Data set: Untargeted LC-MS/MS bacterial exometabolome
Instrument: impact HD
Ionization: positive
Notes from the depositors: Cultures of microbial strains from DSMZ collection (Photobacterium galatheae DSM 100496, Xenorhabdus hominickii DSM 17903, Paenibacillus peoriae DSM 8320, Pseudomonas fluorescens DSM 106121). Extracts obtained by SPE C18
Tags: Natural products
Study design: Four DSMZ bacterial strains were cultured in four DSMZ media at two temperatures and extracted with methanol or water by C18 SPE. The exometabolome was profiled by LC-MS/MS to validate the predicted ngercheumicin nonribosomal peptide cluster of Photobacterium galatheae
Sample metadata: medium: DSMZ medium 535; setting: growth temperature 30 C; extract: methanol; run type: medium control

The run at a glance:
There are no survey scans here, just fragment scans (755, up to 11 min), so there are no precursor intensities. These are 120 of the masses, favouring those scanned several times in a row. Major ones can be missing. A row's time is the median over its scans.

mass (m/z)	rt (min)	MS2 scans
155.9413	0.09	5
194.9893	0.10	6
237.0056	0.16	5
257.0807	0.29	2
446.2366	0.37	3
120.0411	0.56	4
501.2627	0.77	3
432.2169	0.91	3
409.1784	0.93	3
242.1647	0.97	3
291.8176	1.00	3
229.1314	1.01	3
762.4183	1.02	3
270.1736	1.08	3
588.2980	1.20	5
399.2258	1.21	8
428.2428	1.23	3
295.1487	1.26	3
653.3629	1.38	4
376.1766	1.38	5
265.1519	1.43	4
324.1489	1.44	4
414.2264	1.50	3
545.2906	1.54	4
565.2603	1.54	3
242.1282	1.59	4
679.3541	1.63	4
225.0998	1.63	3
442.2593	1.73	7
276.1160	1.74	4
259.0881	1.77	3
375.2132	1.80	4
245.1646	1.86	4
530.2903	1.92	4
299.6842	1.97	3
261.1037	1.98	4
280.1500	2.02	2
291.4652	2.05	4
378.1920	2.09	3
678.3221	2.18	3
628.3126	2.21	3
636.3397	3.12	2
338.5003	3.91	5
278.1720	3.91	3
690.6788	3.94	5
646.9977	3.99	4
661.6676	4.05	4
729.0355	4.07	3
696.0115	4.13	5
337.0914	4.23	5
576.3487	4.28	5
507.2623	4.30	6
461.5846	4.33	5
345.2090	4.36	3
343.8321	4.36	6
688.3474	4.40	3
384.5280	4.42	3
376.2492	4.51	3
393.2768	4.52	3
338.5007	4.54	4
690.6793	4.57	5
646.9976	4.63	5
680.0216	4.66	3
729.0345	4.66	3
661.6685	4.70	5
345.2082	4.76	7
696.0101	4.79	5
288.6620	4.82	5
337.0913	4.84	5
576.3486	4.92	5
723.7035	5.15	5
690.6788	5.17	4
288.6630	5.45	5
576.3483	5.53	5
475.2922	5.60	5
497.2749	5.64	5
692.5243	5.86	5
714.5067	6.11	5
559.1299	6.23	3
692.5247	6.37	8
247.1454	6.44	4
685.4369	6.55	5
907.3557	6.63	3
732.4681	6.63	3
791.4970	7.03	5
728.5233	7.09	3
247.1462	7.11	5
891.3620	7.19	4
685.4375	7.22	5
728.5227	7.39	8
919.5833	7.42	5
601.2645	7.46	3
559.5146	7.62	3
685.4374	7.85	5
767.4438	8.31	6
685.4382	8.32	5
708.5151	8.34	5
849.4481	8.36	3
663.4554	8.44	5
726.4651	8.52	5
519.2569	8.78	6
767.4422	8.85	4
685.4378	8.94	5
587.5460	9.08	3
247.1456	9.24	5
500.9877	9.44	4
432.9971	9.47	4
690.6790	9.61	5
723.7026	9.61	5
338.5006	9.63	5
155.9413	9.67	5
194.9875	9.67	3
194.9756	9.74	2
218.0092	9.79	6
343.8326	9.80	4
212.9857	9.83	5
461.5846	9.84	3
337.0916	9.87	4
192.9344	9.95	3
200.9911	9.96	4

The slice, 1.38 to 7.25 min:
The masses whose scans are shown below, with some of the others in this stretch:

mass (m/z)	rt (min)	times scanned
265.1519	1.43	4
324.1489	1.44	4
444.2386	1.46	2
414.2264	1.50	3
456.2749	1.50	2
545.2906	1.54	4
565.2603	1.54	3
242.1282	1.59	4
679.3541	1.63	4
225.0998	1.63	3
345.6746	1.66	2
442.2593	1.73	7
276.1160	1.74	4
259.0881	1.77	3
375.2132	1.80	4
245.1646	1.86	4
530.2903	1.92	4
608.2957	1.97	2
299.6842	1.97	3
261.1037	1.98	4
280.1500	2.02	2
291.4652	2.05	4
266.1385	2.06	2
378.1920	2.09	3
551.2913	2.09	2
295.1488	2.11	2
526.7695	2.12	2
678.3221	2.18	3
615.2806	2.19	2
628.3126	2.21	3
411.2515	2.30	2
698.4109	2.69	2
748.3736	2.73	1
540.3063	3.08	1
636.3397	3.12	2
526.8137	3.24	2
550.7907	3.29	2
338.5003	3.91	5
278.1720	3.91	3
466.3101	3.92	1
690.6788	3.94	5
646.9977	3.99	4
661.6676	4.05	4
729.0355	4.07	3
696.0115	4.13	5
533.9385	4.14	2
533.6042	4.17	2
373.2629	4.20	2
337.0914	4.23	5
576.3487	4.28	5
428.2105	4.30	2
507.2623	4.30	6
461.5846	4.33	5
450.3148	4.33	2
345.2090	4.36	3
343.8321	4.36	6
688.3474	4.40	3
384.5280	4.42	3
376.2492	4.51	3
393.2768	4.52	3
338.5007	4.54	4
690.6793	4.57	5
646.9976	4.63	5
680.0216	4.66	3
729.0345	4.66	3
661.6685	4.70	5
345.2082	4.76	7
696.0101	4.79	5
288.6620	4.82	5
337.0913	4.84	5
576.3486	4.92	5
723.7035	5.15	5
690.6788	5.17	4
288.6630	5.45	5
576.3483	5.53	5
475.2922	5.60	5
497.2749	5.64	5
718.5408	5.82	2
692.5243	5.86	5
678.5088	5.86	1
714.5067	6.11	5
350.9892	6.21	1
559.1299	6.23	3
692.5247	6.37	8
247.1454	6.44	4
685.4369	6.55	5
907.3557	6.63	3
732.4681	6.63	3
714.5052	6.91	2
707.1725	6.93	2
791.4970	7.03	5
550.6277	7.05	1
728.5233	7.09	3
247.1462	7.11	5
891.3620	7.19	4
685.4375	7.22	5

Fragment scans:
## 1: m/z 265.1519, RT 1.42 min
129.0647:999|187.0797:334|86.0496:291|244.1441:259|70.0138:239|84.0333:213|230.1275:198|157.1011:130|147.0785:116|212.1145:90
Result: Not annotated.

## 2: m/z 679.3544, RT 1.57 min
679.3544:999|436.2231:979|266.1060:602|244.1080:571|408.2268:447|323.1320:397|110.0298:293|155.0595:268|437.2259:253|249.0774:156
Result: Tentative formulas, best first: C40H47N4O6+, score 0.09.

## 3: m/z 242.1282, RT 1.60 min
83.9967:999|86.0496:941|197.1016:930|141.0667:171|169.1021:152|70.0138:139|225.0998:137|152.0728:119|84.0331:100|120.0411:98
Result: Precursor loses NH3 to 225.0998. Small ions: 169.1021 C13H13+.

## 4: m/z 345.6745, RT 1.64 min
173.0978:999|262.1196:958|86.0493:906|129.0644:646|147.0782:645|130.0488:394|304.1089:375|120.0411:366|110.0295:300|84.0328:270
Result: Unknown.

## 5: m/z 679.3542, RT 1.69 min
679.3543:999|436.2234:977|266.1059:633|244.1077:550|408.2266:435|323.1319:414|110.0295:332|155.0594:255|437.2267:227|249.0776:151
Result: Tentative formulas, best first: C40H47N4O6+, score 0.10.

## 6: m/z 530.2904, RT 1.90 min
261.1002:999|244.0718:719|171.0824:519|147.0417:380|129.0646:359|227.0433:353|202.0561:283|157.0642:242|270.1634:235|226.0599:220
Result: No annotation.

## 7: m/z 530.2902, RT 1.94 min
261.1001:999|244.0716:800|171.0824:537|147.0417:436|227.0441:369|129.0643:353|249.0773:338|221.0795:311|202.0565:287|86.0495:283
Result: Tentative formulas, best first: C25H44N3O7S+, score 0.11.

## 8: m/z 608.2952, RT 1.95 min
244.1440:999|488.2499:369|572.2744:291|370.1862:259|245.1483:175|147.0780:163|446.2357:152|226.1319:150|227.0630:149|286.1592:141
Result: Precursor loses 2 H2O to 572.2744.

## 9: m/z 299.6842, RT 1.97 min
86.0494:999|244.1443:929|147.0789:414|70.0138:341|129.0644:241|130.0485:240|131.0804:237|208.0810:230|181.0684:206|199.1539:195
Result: Unassigned.

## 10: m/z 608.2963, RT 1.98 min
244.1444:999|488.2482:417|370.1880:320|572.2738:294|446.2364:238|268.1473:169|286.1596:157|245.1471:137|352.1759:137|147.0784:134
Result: Formula C32H36F3N7O2 ([M+H]+), rings plus double bonds: 17. No structure assigned.
Fragment ions: 370.1880 C17H23F3N5O+ | 572.2738 C32H33F3N7+ (2 H2O lost)

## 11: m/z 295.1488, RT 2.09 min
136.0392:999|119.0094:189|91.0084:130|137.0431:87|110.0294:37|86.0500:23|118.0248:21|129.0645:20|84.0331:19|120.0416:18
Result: Tentative formulas, best first: C15H23N2O2S+, score 0.27.

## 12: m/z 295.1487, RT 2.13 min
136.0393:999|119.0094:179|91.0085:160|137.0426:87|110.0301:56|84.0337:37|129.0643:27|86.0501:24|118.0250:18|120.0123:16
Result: Tentative formulas, best first: C15H23N2O2S+, score 0.13.

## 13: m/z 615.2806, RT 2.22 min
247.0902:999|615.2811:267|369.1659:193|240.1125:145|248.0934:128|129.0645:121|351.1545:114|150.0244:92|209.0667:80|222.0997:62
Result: Unknown.

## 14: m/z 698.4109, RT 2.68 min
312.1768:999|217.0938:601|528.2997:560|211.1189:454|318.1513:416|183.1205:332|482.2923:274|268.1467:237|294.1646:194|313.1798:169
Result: Tentative formulas, best first: C40H60NO7S+, score 0.12.

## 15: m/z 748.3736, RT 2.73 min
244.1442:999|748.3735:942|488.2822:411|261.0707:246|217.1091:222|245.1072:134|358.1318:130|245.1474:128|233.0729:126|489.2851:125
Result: No confident match or formula.

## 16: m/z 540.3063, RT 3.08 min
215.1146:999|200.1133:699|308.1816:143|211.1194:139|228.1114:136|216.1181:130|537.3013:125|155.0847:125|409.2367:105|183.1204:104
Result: Not annotated.

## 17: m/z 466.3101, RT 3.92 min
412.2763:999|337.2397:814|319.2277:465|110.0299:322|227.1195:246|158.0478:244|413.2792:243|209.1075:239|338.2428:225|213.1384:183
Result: Precursor loses 3 H2O to 412.2763.

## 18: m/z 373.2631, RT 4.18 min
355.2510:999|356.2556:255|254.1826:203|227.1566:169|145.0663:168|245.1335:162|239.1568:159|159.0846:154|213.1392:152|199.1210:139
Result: Precursor loses H2O to 355.2510.

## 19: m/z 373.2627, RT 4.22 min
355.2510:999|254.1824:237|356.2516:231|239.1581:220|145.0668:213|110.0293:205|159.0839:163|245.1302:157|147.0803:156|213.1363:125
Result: Precursor loses H2O to 355.2510. Tentative formulas, best first: C18H37N4O2S+, score 0.29.

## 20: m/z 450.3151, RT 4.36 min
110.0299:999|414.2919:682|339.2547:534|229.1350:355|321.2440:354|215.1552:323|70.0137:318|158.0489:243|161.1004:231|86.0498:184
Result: Precursor loses 2 H2O to 414.2919.

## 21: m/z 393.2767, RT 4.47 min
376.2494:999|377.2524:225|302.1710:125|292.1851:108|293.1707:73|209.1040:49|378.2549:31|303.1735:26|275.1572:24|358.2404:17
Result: Precursor loses NH3 to 376.2494. Tentative formulas, best first: C19H41N2O4S+, score 0.16.

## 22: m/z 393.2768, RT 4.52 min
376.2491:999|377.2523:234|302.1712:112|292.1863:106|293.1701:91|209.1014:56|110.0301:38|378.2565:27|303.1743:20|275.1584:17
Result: Precursor loses NH3 to 376.2491. Tentative formulas, best first: C19H41N2O4S+, score 0.16.

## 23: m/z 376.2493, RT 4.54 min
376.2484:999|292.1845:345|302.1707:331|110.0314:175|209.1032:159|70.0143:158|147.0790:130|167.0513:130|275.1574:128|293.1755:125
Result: Ion formula probably C22H34NO4+.

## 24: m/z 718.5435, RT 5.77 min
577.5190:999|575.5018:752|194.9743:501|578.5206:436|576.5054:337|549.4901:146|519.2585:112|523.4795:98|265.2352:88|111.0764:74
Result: Lipid: PE 34:1 (C39H76NO8P, [M+H]+).
Fragment ions: 549.4901 C35H65O4+ | 575.5018 C37H67O4+ | 577.5190 C37H69O4+

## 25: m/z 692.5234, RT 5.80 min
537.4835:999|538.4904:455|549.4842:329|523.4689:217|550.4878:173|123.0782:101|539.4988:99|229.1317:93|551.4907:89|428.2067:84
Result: Ion formula C37H75NO8P+; adduct and structure open. Class: Glycerophospholipids.
Fragment ions: 523.4689 C33H63O4+

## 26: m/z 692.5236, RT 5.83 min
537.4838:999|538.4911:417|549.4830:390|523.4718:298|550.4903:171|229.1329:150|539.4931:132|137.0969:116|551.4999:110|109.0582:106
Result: Likely formula C37H74NO8P ([M+H]+, ion C37H75NO8P+). Class: Glycerophospholipids.
Fragment ions: 137.0969 C9H13O+ | 523.4718 C33H63O4+ | 551.4999 C35H67O4+
Structure candidates for C37H74NO8P [M+H]+, most likely first: CCCCCCCCCCCCCCCC(=O)OCC(COP(=O)(O)OCCNC)OC(=O)CCCCCCCCCCCCCC 0.09 | CCCCCCCCCCCCCCCC(=O)OC(COC(=O)CCCCCCCCCCCCCC)COP(=O)(O)OCCNC 0.06 | not listed 0.85

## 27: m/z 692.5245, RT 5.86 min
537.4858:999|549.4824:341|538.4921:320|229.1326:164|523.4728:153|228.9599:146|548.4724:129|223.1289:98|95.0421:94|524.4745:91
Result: Likely formula C37H74NO8P ([M+H]+, ion C37H75NO8P+). Class: Glycerophospholipids.
Fragment ions: 523.4728 C33H63O4+ | 537.4858 C34H65O4+
Structure candidates for C37H74NO8P [M+H]+, most likely first: CCCCCCCCCCCCCCCC(=O)OCC(COP(=O)(O)OCCNC)OC(=O)CCCCCCCCCCCCCC 0.09 | CCCCCCCCCCCCCCCC(=O)OC(COC(=O)CCCCCCCCCCCCCC)COP(=O)(O)OCCNC 0.06 | not listed 0.85

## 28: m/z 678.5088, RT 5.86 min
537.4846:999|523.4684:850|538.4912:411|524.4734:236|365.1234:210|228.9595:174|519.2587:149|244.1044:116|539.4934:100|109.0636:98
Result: Lipid: PE 31:0 (C36H72NO8P, [M+H]+).
Fragment ions: 109.0636 C7H9O+ | 537.4846 C34H65O4+

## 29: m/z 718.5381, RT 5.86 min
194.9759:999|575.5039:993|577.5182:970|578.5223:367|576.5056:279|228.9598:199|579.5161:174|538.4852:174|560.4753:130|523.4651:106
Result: phosphatidylethanolamine; PE 34:1; C39H76NO8P; [M+H]+.
Fragment ions: 538.4852 C33H64NO4+ | 560.4753 C32H67NO4P+ | 575.5039 C37H67O4+ | 577.5182 C37H69O4+

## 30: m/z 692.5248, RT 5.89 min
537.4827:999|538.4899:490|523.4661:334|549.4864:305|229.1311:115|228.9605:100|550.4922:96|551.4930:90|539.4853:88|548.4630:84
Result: Likely formula C37H74NO8P ([M+H]+, ion C37H75NO8P+). Class: Glycerophospholipids.
Fragment ions: 549.4864 C35H65O4+
Structure candidates for C37H74NO8P [M+H]+, most likely first: CCCCCCCCCCCCCCCC(=O)OCC(COP(=O)(O)OCCNC)OC(=O)CCCCCCCCCCCCCC 0.09 | CCCCCCCCCCCCCCCC(=O)OC(COC(=O)CCCCCCCCCCCCCC)COP(=O)(O)OCCNC 0.06 | not listed 0.85

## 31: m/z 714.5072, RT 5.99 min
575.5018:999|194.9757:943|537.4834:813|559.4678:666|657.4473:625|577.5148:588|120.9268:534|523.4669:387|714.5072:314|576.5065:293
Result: Likely formula C37H74NO8P ([M+Na]+, ion C37H74NNaO8P+). Class: Glycerophospholipids.
Fragment ions: 575.5018 C35H68NaO4+ | 577.5148 C35H70NaO4+ | 657.4473 C34H67NaO8P+ (C3H7N lost) | 714.5072 C37H74NNaO8P+ precursor
Structure candidates for C37H74NO8P [M+Na]+, most likely first: CCCCCCCCCCCCCCCC(=O)OC(COC(=O)CCCCCCCCCCCCCC)COP(=O)(O)OCCNC 0.15 | CCCCCCCCCCCCCCCC(=O)OCC(COP(=O)(O)OCCNC)OC(=O)CCCCCCCCCCCCCC 0.14 | not listed 0.71

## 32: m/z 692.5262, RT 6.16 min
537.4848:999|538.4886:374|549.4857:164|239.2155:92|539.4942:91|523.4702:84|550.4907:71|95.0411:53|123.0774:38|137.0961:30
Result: Ion formula C37H75NO8P+; adduct and structure open. Class: Glycerophospholipids.
Fragment ions: 523.4702 C33H63O4+ | 537.4848 C34H65O4+ | 549.4857 C35H65O4+

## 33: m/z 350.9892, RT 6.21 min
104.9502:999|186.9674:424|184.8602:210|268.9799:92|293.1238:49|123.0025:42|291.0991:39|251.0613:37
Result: Reads as inorganic or metal-containing ion.

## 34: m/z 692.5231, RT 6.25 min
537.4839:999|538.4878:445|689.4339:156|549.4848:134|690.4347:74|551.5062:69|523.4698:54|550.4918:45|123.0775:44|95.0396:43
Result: Ion formula C37H75NO8P+; adduct and structure open. Class: Glycerophospholipids.
Fragment ions: 523.4698 C33H63O4+ | 549.4848 C35H65O4+ | 550.4918 C31H69NO4P+ | 551.5062 C35H67O4+

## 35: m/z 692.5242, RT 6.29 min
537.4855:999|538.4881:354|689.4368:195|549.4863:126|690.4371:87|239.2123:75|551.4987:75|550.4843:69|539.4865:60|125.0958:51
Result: Ion formula C37H75NO8P+; adduct and structure open. Class: Glycerophospholipids.
Fragment ions: 125.0958 C8H13O+ | 537.4855 C34H65O4+ | 549.4863 C35H65O4+ | 550.4843 C34H64NO4+

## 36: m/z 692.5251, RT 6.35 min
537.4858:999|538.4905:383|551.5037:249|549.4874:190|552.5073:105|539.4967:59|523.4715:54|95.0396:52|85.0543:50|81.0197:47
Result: Ion formula C37H75NO8P+; adduct and structure open. Class: Glycerophospholipids.
Fragment ions: 523.4715 C33H63O4+ | 537.4858 C34H65O4+ | 549.4874 C35H65O4+ | 551.5037 C35H67O4+

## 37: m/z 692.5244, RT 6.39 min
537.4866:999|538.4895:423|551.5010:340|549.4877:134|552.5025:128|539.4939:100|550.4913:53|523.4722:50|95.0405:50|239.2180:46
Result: Fragments are those of a phosphatidylethanolamine. Mass fits PE 32:0, C37H74NO8P, as [M+H]+.
Fragment ions: 523.4722 C33H63O4+ | 537.4866 C34H65O4+ | 549.4877 C35H65O4+ | 551.5010 C35H67O4+

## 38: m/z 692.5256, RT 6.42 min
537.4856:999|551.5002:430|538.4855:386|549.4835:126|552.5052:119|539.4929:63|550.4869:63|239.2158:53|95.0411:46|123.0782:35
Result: PE 32:0, C37H74NO8P, [M+H]+; phosphatidylethanolamine by its class-specific fragments.
Fragment ions: 537.4856 C34H65O4+ | 538.4855 C33H64NO4+ | 551.5002 C35H67O4+

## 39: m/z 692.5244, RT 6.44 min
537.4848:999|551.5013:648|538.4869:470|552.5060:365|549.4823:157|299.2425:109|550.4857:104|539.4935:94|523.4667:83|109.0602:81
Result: [M+H]+ of PE 32:0, C37H74NO8P (rule-based lipid annotation).
Fragment ions: 537.4848 C34H65O4+ | 550.4857 C34H64NO4+ | 551.5013 C35H67O4+

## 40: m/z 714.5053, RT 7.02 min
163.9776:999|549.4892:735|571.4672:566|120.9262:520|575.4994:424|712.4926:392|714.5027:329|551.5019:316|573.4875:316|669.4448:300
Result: Ion formula probably C37H74NNaO8P+. A better scan would help confirm this.
Fragment ions: 573.4875 C35H66NaO4+ | 575.4994 C35H68NaO4+ | 669.4448 C35H67NaO8P+ (C2H7N lost) | 714.5027 C37H74NNaO8P+ precursor

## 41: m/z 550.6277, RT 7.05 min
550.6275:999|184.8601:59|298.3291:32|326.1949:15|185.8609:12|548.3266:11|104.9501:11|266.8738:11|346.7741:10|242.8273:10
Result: Reads as inorganic or metal-containing ion. A better scan would help confirm this.

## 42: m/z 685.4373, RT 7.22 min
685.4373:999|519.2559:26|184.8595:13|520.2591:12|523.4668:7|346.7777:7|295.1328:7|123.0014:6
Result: Ion formula C42H63NaO4P+; adduct and structure open. Another ion of the same compound would help confirm this.

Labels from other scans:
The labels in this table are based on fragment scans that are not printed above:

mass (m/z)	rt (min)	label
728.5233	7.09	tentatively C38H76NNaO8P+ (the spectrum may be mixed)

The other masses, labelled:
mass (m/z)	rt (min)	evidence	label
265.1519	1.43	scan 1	no label
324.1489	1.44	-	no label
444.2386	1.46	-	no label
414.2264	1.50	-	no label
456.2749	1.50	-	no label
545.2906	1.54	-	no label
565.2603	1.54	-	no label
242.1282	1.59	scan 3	no label
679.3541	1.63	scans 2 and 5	no label
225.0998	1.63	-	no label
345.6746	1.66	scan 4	no label
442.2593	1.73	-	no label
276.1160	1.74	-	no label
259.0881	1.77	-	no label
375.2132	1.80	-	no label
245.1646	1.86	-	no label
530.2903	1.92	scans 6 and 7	no label
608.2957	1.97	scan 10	probably C32H36F3N7O2 [M+H]+
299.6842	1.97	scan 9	no label
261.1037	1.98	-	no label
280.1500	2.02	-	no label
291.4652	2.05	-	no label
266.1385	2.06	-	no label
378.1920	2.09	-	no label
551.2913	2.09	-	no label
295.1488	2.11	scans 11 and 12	no label
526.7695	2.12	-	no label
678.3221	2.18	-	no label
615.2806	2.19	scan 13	no label
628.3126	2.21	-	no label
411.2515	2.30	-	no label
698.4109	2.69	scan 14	no label
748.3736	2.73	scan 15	no label
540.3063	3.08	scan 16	no label
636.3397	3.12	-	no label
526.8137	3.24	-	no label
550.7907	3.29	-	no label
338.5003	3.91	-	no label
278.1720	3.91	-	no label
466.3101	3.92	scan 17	no label
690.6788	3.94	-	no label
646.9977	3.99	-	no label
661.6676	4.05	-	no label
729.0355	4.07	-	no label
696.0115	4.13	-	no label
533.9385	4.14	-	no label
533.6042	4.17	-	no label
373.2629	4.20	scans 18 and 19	no label
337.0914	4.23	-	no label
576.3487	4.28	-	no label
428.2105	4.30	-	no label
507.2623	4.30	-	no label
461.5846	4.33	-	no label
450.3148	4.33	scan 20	no label
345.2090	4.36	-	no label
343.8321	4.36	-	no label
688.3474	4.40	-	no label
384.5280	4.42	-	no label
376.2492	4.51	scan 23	tentatively C22H34NO4+
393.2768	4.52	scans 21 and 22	no label
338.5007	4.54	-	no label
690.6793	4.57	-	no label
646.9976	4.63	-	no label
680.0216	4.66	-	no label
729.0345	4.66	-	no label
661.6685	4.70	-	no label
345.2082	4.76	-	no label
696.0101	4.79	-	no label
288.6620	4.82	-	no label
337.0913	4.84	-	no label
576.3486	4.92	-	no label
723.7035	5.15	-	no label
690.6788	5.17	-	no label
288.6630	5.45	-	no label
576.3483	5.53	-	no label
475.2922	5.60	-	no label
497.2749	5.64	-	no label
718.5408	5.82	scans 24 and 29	PE 34:1, C39H76NO8P [M+H]+
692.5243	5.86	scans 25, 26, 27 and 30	probably C37H74NO8P [M+H]+
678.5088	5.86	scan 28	PE 31:0, C36H72NO8P [M+H]+
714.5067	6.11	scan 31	probably C37H74NO8P [M+Na]+
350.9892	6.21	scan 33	probably an inorganic or metal-containing ion
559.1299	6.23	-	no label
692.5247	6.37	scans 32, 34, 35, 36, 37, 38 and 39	PE 32:0, C37H74NO8P [M+H]+
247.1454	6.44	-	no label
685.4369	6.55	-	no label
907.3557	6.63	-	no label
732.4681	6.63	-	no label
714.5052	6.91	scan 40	tentatively C37H74NNaO8P+
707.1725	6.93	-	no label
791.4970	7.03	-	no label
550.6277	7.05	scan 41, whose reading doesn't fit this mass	no label
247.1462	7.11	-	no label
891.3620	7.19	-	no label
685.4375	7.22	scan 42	probably C42H63NaO4P+